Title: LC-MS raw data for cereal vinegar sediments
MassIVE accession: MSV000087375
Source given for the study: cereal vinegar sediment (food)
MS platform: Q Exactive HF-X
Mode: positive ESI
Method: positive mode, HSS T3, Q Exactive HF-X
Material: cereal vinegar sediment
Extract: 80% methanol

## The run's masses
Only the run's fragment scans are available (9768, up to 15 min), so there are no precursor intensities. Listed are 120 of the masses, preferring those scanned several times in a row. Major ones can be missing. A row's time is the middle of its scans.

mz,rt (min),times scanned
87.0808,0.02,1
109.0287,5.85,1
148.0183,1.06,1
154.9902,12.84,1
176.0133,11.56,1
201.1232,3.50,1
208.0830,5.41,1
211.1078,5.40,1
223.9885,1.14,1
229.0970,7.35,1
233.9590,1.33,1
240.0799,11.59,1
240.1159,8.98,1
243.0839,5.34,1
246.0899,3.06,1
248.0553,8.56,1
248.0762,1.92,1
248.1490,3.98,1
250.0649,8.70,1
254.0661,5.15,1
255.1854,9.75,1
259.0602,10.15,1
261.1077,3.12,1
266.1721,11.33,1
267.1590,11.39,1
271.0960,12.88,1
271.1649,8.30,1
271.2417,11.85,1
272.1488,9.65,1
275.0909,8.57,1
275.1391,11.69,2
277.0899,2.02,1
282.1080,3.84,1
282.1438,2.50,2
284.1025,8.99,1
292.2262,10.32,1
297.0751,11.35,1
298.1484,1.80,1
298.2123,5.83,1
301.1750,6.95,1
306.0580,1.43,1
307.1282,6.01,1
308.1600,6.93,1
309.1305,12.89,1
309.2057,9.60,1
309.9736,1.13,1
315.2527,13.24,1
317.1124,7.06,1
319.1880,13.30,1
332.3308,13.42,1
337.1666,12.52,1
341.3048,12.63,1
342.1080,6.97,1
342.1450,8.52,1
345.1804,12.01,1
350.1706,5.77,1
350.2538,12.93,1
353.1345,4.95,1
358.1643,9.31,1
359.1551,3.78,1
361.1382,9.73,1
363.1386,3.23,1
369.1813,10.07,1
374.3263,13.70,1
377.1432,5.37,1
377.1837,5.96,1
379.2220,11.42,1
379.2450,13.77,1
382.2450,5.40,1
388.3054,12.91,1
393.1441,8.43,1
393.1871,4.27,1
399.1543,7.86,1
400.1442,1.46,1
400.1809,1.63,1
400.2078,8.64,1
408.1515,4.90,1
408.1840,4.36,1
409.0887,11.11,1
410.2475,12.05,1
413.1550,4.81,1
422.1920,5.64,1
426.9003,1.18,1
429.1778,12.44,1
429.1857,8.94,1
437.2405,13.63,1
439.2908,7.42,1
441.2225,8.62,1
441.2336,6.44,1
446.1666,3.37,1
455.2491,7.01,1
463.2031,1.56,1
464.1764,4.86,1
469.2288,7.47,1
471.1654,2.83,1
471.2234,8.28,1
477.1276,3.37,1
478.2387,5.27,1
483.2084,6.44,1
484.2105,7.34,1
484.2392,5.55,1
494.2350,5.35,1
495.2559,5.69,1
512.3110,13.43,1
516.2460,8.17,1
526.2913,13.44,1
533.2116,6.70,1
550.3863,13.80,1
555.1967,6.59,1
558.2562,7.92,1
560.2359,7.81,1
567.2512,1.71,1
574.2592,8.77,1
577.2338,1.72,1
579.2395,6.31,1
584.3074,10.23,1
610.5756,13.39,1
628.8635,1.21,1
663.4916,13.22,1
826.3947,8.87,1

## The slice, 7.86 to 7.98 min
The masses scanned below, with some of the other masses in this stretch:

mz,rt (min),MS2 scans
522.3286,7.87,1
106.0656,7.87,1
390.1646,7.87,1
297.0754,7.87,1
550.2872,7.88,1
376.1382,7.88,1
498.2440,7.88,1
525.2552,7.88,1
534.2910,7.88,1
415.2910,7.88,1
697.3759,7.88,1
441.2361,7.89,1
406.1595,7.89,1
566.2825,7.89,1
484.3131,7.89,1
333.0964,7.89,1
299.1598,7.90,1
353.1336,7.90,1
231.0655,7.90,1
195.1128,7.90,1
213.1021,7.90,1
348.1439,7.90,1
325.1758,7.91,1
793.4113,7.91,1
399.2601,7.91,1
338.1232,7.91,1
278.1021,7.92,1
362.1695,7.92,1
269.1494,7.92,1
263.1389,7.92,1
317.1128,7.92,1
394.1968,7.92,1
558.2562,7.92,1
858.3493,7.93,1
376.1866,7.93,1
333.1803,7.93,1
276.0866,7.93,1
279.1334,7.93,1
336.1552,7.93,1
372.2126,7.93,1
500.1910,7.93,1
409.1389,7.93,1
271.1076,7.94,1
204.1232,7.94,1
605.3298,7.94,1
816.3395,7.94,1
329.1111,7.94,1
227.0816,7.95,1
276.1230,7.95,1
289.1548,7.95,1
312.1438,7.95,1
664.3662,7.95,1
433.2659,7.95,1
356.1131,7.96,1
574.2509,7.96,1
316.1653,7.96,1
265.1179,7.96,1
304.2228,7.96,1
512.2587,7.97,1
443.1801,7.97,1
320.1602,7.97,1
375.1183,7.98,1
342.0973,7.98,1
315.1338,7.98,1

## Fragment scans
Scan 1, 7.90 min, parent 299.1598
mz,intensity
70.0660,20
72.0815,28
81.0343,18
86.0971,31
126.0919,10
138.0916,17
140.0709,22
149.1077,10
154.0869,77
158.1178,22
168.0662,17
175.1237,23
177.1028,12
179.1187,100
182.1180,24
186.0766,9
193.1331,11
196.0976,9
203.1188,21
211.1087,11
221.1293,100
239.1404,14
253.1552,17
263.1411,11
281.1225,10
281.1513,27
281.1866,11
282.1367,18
The ion is C14H23N2O5+.
Fragment ions: 281.1513 = C14H21N2O4+; 263.1411 = C14H19N2O3+; 253.1552 = C13H21N2O3+; 239.1404 = C12H19N2O3+; 221.1293 = C12H17N2O2+; 211.1087 = C10H15N2O3+; 203.1188 = C12H15N2O+; 196.0976 = C10H14NO3+; 186.0766 = C8H12NO4+; 182.1180 = C10H16NO2+; 179.1187 = C10H15N2O+; 177.1028 = C10H13N2O+; 175.1237 = C11H15N2+; 168.0662 = C8H10NO3+; 158.1178 = C8H16NO2+; 154.0869 = C8H12NO2+; 149.1077 = C9H13N2+; 140.0709 = C7H10NO2+; 138.0916 = C8H12NO+; 126.0919 = C7H12NO+; 86.0971 = C5H12N+; 81.0343 = C5H5O+; 72.0815 = C4H10N+; 70.0660 = C4H8N+

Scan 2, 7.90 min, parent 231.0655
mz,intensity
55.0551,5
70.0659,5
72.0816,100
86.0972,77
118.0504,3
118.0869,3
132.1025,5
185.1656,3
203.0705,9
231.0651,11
By mass alone: 86.0972 C5H12N+, 72.0816 C4H10N+. Often a marker: 86.0972 (leucine or isoleucine immonium); isomers are possible.

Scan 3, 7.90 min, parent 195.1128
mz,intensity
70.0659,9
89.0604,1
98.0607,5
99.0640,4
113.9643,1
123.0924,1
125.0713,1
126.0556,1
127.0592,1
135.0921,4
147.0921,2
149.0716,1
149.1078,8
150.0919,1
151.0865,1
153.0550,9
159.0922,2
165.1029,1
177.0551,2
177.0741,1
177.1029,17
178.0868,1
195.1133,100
The ion is C10H15N2O2+.
Fragment ions: 195.1133 = C10H15N2O2+ (precursor); 178.0868 = C10H12NO2+; 177.1029 = C10H13N2O+; 165.1029 = C9H13N2O+; 159.0922 = C10H11N2+; 149.1078 = C9H13N2+; 149.0716 = C8H9N2O+; 147.0921 = C9H11N2+; 135.0921 = C8H11N2+; 126.0556 = C6H8NO2+; 123.0924 = C7H11N2+; 98.0607 = C5H8NO+; 70.0659 = C4H8N+
Possible structures for C10H14N2O2 [M+H]+ (probability): O=C1C2CCCN2C(=O)C2CCCN12: 28%; Laccarin, CC(O)=C1C(O)=NC2C1=NCCC2C: 6%; none of these: 66%

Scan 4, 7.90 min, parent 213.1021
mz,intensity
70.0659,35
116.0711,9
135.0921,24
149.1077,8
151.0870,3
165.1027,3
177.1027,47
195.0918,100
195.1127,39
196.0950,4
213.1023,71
C13H13N2O+; most likely C13H12N2O as [M+H]+. No structure assigned.
Fragment ions: 213.1023 = C13H13N2O+ (precursor); 195.0918 = C13H11N2+; 70.0659 = C4H8N+
Possible structures for C13H12N2O [M+H]+ (probability): Cordysinin C, CC(O)c1nccc2c1[nH]c1ccccc12: 11%; none of these: 89%

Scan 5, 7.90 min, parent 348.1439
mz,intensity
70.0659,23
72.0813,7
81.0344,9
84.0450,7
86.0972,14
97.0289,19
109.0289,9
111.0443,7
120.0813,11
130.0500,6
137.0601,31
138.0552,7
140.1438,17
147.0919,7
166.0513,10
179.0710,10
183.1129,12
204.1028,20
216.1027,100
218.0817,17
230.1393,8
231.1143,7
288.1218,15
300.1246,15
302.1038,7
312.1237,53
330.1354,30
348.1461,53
The ion is C18H22NO6+.
Fragment ions: 348.1461 = C18H22NO6+ (precursor); 330.1354 = C18H20NO5+; 312.1237 = C18H18NO4+; 302.1038 = C16H16NO5+; 300.1246 = C17H18NO4+; 218.0817 = C12H12NO3+; 216.1027 = C13H14NO2+; 204.1028 = C12H14NO2+; 179.0710 = C10H11O3+; 166.0513 = C8H8NO3+; 138.0552 = C7H8NO2+; 137.0601 = C8H9O2+; 130.0500 = C5H8NO3+; 120.0813 = C8H10N+; 111.0443 = C6H7O2+; 109.0289 = C6H5O2+; 97.0289 = C5H5O2+; 86.0972 = C5H12N+; 84.0450 = C4H6NO+; 81.0344 = C5H5O+; 72.0813 = C4H10N+; 70.0659 = C4H8N+

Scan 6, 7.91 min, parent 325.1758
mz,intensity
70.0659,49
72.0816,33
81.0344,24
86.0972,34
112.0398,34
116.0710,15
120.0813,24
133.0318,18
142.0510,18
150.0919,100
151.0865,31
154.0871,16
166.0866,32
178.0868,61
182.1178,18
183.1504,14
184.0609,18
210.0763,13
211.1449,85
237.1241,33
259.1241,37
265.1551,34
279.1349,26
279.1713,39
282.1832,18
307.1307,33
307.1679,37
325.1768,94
The ion is C16H25N2O5+.
Fragment ions: 325.1768 = C16H25N2O5+ (precursor); 279.1713 = C15H23N2O3+; 279.1349 = C14H19N2O4+; 265.1551 = C14H21N2O3+; 237.1241 = C12H17N2O3+; 211.1449 = C11H19N2O2+; 210.0763 = C10H12NO4+; 184.0609 = C8H10NO4+; 183.1504 = C10H19N2O+; 182.1178 = C10H16NO2+; 178.0868 = C10H12NO2+; 166.0866 = C9H12NO2+; 154.0871 = C8H12NO2+; 151.0865 = C8H11N2O+; 150.0919 = C9H12NO+; 142.0510 = C6H8NO3+; 120.0813 = C8H10N+; 116.0710 = C5H10NO2+; 112.0398 = C5H6NO2+; 86.0972 = C5H12N+; 81.0344 = C5H5O+; 72.0816 = C4H10N+; 70.0659 = C4H8N+

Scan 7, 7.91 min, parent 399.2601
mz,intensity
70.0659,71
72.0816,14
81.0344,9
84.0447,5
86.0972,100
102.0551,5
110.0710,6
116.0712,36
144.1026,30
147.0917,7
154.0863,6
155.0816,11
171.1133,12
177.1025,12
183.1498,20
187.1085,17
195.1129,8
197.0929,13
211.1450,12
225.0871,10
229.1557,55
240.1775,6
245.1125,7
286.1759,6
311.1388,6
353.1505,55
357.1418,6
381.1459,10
C19H35N4O5+; most likely C19H34N4O5 as [M+H]+. No structure assigned. Class: Polypeptides.
Fragment ions: 229.1557 = C11H21N2O3+; 225.0871 = C10H13N2O4+; 211.1450 = C11H19N2O2+; 197.0929 = C9H13N2O3+; 195.1129 = C10H15N2O2+; 187.1085 = C8H15N2O3+; 183.1498 = C10H19N2O+; 177.1025 = C10H13N2O+; 171.1133 = C8H15N2O2+; 155.0816 = C7H11N2O2+; 154.0863 = C8H12NO2+; 147.0917 = C9H11N2+; 144.1026 = C7H14NO2+; 116.0712 = C5H10NO2+; 110.0710 = C5H8N3+; 102.0551 = C4H8NO2+; 86.0972 = C5H12N+; 84.0447 = C4H6NO+; 81.0344 = C5H5O+; 72.0816 = C4H10N+; 70.0659 = C4H8N+

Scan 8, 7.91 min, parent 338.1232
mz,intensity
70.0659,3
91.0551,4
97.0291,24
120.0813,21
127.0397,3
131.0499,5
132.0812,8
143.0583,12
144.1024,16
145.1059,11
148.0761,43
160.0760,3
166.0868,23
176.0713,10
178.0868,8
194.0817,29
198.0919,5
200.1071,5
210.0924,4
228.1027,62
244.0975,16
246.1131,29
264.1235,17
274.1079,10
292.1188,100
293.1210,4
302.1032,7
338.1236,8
The ion is C16H20NO7+. Class: Carboxylic acids and derivatives.
Fragment ions: 338.1236 = C16H20NO7+ (precursor); 302.1032 = C16H16NO5+; 292.1188 = C15H18NO5+; 274.1079 = C15H16NO4+; 264.1235 = C14H18NO4+; 246.1131 = C14H16NO3+; 244.0975 = C14H14NO3+; 228.1027 = C14H14NO2+; 200.1071 = C13H14NO+; 198.0919 = C13H12NO+; 194.0817 = C10H12NO3+; 178.0868 = C10H12NO2+; 176.0713 = C10H10NO2+; 166.0868 = C9H12NO2+; 148.0761 = C9H10NO+; 144.1024 = C7H14NO2+; 132.0812 = C9H10N+; 131.0499 = C9H7O+; 120.0813 = C8H10N+; 97.0291 = C5H5O2+; 91.0551 = C7H7+

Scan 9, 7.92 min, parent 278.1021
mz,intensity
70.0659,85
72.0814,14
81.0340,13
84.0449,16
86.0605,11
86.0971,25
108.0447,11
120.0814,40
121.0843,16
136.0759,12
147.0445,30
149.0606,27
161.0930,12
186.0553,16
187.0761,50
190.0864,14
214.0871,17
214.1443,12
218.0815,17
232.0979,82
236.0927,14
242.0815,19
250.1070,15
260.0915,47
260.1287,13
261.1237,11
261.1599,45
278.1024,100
The ion is C14H16NO5+.
Fragment ions: 278.1024 = C14H16NO5+ (precursor); 242.0815 = C14H12NO3+; 236.0927 = C12H14NO4+; 232.0979 = C13H14NO3+; 218.0815 = C12H12NO3+; 214.0871 = C13H12NO2+; 190.0864 = C11H12NO2+; 187.0761 = C12H11O2+; 186.0553 = C11H8NO2+; 149.0606 = C9H9O2+; 147.0445 = C9H7O2+; 136.0759 = C8H10NO+; 120.0814 = C8H10N+; 108.0447 = C6H6NO+; 86.0605 = C4H8NO+; 84.0449 = C4H6NO+; 81.0340 = C5H5O+; 72.0814 = C4H10N+; 70.0659 = C4H8N+

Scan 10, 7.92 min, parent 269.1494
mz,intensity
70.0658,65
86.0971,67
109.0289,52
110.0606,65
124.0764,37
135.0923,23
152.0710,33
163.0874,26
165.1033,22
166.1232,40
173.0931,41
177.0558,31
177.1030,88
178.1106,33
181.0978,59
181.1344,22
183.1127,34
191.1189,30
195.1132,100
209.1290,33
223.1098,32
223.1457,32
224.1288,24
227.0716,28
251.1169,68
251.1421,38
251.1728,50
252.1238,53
The ion is C13H21N2O4+.
Fragment ions: 252.1238 = C13H18NO4+; 251.1169 = C13H17NO4+•; 224.1288 = C12H18NO3+; 223.1457 = C12H19N2O2+; 209.1290 = C11H17N2O2+; 195.1132 = C10H15N2O2+; 191.1189 = C11H15N2O+; 183.1127 = C9H15N2O2+; 181.1344 = C10H17N2O+; 181.0978 = C9H13N2O2+; 178.1106 = C10H14N2O+•; 177.1030 = C10H13N2O+; 177.0558 = C10H9O3+; 173.0931 = C7H13N2O3+; 166.1232 = C10H16NO+; 165.1033 = C9H13N2O+; 163.0874 = C9H11N2O+; 152.0710 = C8H10NO2+; 135.0923 = C8H11N2+; 124.0764 = C7H10NO+; 110.0606 = C6H8NO+; 109.0289 = C6H5O2+; 86.0971 = C5H12N+; 70.0658 = C4H8N+

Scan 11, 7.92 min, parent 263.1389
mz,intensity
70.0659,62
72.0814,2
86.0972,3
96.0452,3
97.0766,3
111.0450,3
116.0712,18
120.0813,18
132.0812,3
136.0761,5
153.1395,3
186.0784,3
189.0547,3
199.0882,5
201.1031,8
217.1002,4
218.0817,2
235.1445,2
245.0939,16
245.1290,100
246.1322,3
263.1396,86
Best ion formula, uncertain: C14H19N2O3+.
Fragment ions: 263.1396 = C14H19N2O3+ (precursor); 245.1290 = C14H17N2O2+; 201.1031 = C12H13N2O+; 199.0882 = C12H11N2O+; 136.0761 = C8H10NO+; 120.0813 = C8H10N+; 116.0712 = C5H10NO2+; 70.0659 = C4H8N+

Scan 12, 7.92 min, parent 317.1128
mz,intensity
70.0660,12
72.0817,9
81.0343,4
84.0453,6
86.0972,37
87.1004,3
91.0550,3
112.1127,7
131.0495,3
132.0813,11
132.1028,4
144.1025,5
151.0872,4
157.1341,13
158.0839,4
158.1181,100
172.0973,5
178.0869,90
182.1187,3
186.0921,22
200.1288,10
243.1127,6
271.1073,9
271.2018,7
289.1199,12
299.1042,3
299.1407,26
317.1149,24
Best ion formula, uncertain: C16H17N2O5+.

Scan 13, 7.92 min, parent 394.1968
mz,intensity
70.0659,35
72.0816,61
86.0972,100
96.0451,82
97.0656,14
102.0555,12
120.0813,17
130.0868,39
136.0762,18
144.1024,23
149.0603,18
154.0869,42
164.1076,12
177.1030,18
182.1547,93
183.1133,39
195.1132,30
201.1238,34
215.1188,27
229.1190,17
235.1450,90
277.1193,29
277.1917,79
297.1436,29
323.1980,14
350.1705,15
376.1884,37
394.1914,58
[M+H]+ of C19H27N3O6; probably Glu-Val-Phe, CC(C)C(NC(=O)C(N)CCC(=O)O)C(=O)NC(Cc1ccccc1)C(=O)O or a near isomer.
Fragment ions: 376.1884 = C19H26N3O5+; 323.1980 = C17H27N2O4+; 277.1917 = C16H25N2O2+; 277.1193 = C14H17N2O4+; 235.1450 = C13H19N2O2+; 229.1190 = C10H17N2O4+; 215.1188 = C13H15N2O+; 201.1238 = C9H17N2O3+; 195.1132 = C10H15N2O2+; 183.1133 = C9H15N2O2+; 182.1547 = C11H20NO+; 177.1030 = C10H13N2O+; 164.1076 = C10H14NO+; 154.0869 = C8H12NO2+; 149.0603 = C9H9O2+; 144.1024 = C7H14NO2+; 136.0762 = C8H10NO+; 130.0868 = C6H12NO2+; 120.0813 = C8H10N+; 102.0555 = C4H8NO2+; 97.0656 = C6H9O+; 96.0451 = C5H6NO+; 86.0972 = C5H12N+; 72.0816 = C4H10N+; 70.0659 = C4H8N+

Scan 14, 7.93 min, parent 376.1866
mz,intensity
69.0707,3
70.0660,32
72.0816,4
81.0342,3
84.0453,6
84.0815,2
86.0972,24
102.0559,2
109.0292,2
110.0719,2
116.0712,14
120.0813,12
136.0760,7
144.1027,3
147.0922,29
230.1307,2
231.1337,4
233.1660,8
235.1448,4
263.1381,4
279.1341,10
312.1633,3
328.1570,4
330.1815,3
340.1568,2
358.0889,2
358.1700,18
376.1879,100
Comes out with scan 13, and together they fit one molecule, C19H27N3O6, as [M+H]+ there and [M+H-H2O]+ here. So this ion is probably C19H26N3O5+.
Fragment ions: 376.1879 = C19H26N3O5+ (precursor); 330.1815 = C18H24N3O3+; 279.1341 = C14H19N2O4+; 235.1448 = C13H19N2O2+; 233.1660 = C14H21N2O+; 147.0922 = C9H11N2+; 144.1027 = C7H14NO2+; 136.0760 = C8H10NO+; 120.0813 = C8H10N+; 116.0712 = C5H10NO2+; 110.0719 = C5H8N3+; 109.0292 = C6H5O2+; 102.0559 = C4H8NO2+; 86.0972 = C5H12N+; 84.0815 = C5H10N+; 84.0453 = C4H6NO+; 81.0342 = C5H5O+; 72.0816 = C4H10N+; 70.0660 = C4H8N+; 69.0707 = C5H9+

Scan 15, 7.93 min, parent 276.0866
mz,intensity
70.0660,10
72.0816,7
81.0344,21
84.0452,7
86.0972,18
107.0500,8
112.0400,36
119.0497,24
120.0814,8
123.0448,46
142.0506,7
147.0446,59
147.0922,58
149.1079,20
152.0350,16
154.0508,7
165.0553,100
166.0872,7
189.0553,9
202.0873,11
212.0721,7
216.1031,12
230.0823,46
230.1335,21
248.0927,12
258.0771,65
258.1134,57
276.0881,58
C14H14NO5+; most likely C14H13NO5 as [M+H]+. No structure assigned.
Fragment ions: 276.0881 = C14H14NO5+ (precursor); 258.0771 = C14H12NO4+; 248.0927 = C13H14NO4+; 230.0823 = C13H12NO3+; 212.0721 = C13H10NO2+; 202.0873 = C12H12NO2+; 189.0553 = C11H9O3+; 165.0553 = C9H9O3+; 154.0508 = C7H8NO3+; 152.0350 = C7H6NO3+; 147.0446 = C9H7O2+; 142.0506 = C6H8NO3+; 123.0448 = C7H7O2+; 120.0814 = C8H10N+; 119.0497 = C8H7O+; 112.0400 = C5H6NO2+; 107.0500 = C7H7O+; 84.0452 = C4H6NO+; 81.0344 = C5H5O+; 70.0660 = C4H8N+

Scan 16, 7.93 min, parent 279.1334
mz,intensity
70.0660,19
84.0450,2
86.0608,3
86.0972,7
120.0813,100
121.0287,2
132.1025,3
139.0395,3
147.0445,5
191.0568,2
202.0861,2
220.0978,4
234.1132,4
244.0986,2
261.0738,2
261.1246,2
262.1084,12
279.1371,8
The ion is C14H19N2O4+. Class: Carboxylic acids and derivatives.
Fragment ions: 279.1371 = C14H19N2O4+ (precursor); 262.1084 = C14H16NO4+; 234.1132 = C13H16NO3+; 147.0445 = C9H7O2+; 120.0813 = C8H10N+; 86.0972 = C5H12N+; 70.0660 = C4H8N+

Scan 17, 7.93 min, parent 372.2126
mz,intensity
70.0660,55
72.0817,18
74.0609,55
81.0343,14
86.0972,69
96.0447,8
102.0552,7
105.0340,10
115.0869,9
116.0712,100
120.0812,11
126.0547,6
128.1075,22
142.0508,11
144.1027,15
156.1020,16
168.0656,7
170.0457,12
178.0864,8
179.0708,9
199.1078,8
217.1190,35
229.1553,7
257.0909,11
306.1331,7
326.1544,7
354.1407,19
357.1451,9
C17H30N3O6+; most likely C17H29N3O6 as [M+H]+. No structure assigned. Class: Carboxylic acids and derivatives.
Fragment ions: 257.0909 = C11H15NO6+•; 229.1553 = C11H21N2O3+; 217.1190 = C9H17N2O4+; 199.1078 = C9H15N2O3+; 179.0708 = C10H11O3+; 178.0864 = C10H12NO2+; 170.0457 = C7H8NO4+; 168.0656 = C8H10NO3+; 156.1020 = C8H14NO2+; 144.1027 = C7H14NO2+; 142.0508 = C6H8NO3+; 128.1075 = C7H14NO+; 126.0547 = C6H8NO2+; 120.0812 = C8H10N+; 116.0712 = C5H10NO2+; 115.0869 = C5H11N2O+; 105.0340 = C7H5O+; 102.0552 = C4H8NO2+; 96.0447 = C5H6NO+; 86.0972 = C5H12N+; 81.0343 = C5H5O+; 74.0609 = C3H8NO+; 72.0817 = C4H10N+; 70.0660 = C4H8N+

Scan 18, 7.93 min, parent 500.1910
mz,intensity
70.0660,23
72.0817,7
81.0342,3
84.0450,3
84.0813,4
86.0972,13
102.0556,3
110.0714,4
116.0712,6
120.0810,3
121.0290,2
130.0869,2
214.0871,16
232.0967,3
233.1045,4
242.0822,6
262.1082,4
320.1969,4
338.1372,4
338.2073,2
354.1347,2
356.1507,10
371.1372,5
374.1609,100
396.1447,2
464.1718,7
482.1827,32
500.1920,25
Best ion formula, uncertain: C26H30NO9+.
Fragment ions: 500.1920 = C26H30NO9+ (precursor); 482.1827 = C26H28NO8+; 464.1718 = C26H26NO7+; 374.1609 = C20H24NO6+; 356.1507 = C20H22NO5+; 242.0822 = C14H12NO3+; 214.0871 = C13H12NO2+; 116.0712 = C5H10NO2+; 86.0972 = C5H12N+; 72.0817 = C4H10N+; 70.0660 = C4H8N+

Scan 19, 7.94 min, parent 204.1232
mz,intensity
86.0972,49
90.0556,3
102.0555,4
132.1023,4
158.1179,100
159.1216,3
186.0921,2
The ion is C9H18NO4+. Class: Carboxylic acids and derivatives.
Fragment ions: 158.1179 = C8H16NO2+; 132.1023 = C6H14NO2+; 86.0972 = C5H12N+

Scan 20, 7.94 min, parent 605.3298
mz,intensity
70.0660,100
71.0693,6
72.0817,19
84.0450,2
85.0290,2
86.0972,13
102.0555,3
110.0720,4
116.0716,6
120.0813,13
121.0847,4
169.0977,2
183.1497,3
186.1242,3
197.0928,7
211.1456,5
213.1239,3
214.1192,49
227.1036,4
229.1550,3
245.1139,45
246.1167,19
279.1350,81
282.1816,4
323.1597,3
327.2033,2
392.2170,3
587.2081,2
The ion is C29H45N6O8+. Class: Polypeptides.
Fragment ions: 282.1816 = C14H24N3O3+; 279.1350 = C14H19N2O4+; 245.1139 = C10H17N2O5+; 214.1192 = C9H16N3O3+; 211.1456 = C11H19N2O2+; 197.0928 = C9H13N2O3+; 120.0813 = C8H10N+; 116.0716 = C5H10NO2+; 86.0972 = C5H12N+; 72.0817 = C4H10N+; 70.0660 = C4H8N+

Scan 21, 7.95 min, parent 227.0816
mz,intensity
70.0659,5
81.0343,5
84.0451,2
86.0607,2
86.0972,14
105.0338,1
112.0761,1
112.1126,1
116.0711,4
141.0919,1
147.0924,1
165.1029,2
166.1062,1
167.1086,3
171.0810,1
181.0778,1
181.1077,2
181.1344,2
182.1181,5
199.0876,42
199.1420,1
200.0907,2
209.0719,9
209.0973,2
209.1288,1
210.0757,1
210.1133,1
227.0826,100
C13H11N2O2+; most likely C13H10N2O2 as [M+H]+. No structure assigned.
Fragment ions: 227.0826 = C13H11N2O2+ (precursor); 209.0719 = C13H9N2O+; 199.0876 = C12H11N2O+; 84.0451 = C4H6NO+; 81.0343 = C5H5O+

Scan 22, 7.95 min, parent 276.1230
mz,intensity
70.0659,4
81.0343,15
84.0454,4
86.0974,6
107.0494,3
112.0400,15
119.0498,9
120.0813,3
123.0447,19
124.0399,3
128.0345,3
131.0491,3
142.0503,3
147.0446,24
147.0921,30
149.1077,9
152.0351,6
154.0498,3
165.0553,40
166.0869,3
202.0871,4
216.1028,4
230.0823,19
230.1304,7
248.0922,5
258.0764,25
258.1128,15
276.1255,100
The ion is C15H18NO4+.
Fragment ions: 276.1255 = C15H18NO4+ (precursor); 258.1128 = C15H16NO3+; 248.0922 = C13H14NO4+; 230.0823 = C13H12NO3+; 216.1028 = C13H14NO2+; 202.0871 = C12H12NO2+; 166.0869 = C9H12NO2+; 165.0553 = C9H9O3+; 154.0498 = C7H8NO3+; 152.0351 = C7H6NO3+; 147.0446 = C9H7O2+; 142.0503 = C6H8NO3+; 131.0491 = C9H7O+; 128.0345 = C5H6NO3+; 124.0399 = C6H6NO2+; 123.0447 = C7H7O2+; 120.0813 = C8H10N+; 119.0498 = C8H7O+; 112.0400 = C5H6NO2+; 107.0494 = C7H7O+; 86.0974 = C5H12N+; 84.0454 = C4H6NO+; 81.0343 = C5H5O+; 70.0659 = C4H8N+
Possible structures for C15H17NO4 [M+H]+ (probability): 2-(hex-5-ynoylamino)-3-(4-hydroxyphenyl)propanoic acid, C#CCCCC(=O)NC(Cc1ccc(O)cc1)C(=O)O: 16%; none of these: 84%

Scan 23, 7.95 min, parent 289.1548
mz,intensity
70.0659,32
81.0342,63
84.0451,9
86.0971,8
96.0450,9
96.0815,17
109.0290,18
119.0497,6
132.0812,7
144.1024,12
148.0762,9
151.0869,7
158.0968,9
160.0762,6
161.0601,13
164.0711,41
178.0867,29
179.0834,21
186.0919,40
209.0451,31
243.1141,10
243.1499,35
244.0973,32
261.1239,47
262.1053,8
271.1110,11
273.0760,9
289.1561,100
C16H21N2O3+; most likely C16H20N2O3 as [M+H]+. No structure assigned.
Fragment ions: 289.1561 = C16H21N2O3+ (precursor); 261.1239 = C14H17N2O3+; 244.0973 = C14H14NO3+; 243.1499 = C15H19N2O+; 243.1141 = C14H15N2O2+; 186.0919 = C12H12NO+; 178.0867 = C10H12NO2+; 164.0711 = C9H10NO2+; 161.0601 = C10H9O2+; 160.0762 = C10H10NO+; 158.0968 = C11H12N+; 151.0869 = C8H11N2O+; 148.0762 = C9H10NO+; 144.1024 = C7H14NO2+; 132.0812 = C9H10N+; 119.0497 = C8H7O+; 109.0290 = C6H5O2+; 96.0815 = C6H10N+; 96.0450 = C5H6NO+; 86.0971 = C5H12N+; 84.0451 = C4H6NO+; 81.0342 = C5H5O+; 70.0659 = C4H8N+

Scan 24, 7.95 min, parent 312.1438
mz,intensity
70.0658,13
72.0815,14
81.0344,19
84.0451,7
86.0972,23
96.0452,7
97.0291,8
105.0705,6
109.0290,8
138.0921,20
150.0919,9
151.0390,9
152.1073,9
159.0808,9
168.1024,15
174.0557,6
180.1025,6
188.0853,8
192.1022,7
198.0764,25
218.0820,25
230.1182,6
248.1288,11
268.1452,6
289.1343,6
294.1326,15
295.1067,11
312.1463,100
C15H22NO6+; most likely C15H21NO6 as [M+H]+. No structure assigned.
Fragment ions: 312.1463 = C15H22NO6+ (precursor); 248.1288 = C14H18NO3+; 230.1182 = C14H16NO2+; 218.0820 = C12H12NO3+; 198.0764 = C9H12NO4+; 192.1022 = C11H14NO2+; 180.1025 = C10H14NO2+; 168.1024 = C9H14NO2+; 159.0808 = C11H11O+; 152.1073 = C9H14NO+; 151.0390 = C8H7O3+; 150.0919 = C9H12NO+; 138.0921 = C8H12NO+; 109.0290 = C6H5O2+; 105.0705 = C8H9+; 97.0291 = C5H5O2+; 96.0452 = C5H6NO+; 86.0972 = C5H12N+; 84.0451 = C4H6NO+; 81.0344 = C5H5O+; 72.0815 = C4H10N+; 70.0658 = C4H8N+

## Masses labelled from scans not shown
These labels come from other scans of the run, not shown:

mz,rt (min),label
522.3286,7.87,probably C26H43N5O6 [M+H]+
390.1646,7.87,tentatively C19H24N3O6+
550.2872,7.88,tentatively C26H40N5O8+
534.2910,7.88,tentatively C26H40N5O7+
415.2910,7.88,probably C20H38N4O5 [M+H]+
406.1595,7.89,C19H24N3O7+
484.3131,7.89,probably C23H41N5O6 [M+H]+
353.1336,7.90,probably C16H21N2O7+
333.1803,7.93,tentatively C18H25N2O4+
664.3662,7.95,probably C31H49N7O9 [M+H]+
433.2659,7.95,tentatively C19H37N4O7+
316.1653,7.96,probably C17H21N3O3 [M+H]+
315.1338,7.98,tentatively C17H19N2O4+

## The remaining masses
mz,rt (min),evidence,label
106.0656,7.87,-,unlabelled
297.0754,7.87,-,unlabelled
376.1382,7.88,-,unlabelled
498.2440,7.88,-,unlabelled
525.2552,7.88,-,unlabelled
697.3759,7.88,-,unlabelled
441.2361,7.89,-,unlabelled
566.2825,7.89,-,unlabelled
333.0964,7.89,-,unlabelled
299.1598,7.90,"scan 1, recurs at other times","C14H23N2O5+ (perhaps background, or a peak's tail)"
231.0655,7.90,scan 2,unlabelled
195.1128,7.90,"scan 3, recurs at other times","C10H15N2O2+ (perhaps background, or a peak's tail)"
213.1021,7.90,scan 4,probably C13H12N2O [M+H]+
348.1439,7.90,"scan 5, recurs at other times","C18H22NO6+ (perhaps background, or a peak's tail)"
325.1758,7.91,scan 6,C16H25N2O5+
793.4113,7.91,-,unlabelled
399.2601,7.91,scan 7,probably C19H34N4O5 [M+H]+
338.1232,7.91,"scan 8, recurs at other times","C16H20NO7+ (perhaps background, or a peak's tail)"
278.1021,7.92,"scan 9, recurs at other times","C14H16NO5+ (perhaps background, or a peak's tail)"
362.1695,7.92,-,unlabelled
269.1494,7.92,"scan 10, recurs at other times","C13H21N2O4+ (perhaps background, or a peak's tail)"
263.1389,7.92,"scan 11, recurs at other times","tentatively C14H19N2O3+ (perhaps background, or a peak's tail)"
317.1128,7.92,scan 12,tentatively C16H17N2O5+
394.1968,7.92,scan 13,"likely Glu-Val-Phe or an isomer, C19H27N3O6 [M+H]+"
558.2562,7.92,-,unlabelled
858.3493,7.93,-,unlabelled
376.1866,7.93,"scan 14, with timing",probably [M+H-H2O]+ of the molecule that gives 394.1968 (likely Glu-Val-Phe or an isomer)
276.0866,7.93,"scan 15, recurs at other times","probably C14H13NO5 [M+H]+ (perhaps background, or a peak's tail)"
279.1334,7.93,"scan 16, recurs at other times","C14H19N2O4+ (perhaps background, or a peak's tail)"
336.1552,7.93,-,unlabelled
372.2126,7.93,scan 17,probably C17H29N3O6 [M+H]+
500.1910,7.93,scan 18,tentatively C26H30NO9+
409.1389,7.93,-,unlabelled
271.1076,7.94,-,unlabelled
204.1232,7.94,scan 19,C9H18NO4+
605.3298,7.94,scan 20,C29H45N6O8+
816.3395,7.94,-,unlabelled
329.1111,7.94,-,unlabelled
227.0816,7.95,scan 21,probably C13H10N2O2 [M+H]+
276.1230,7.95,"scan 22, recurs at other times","C15H18NO4+ (perhaps background, or a peak's tail)"
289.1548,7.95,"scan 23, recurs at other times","probably C16H20N2O3 [M+H]+ (perhaps background, or a peak's tail)"
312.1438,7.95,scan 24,probably C15H21NO6 [M+H]+
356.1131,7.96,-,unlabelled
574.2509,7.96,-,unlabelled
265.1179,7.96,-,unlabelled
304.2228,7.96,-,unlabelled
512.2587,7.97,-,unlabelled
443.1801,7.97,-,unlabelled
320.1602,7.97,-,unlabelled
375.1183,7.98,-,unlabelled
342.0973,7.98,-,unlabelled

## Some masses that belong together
- At 7.92 min, 2 masses probably come from one molecule, likely Glu-Val-Phe or an isomer (C19H27N3O6): 394.1968 [M+H]+ and 376.1866 [M+H-H2O]+.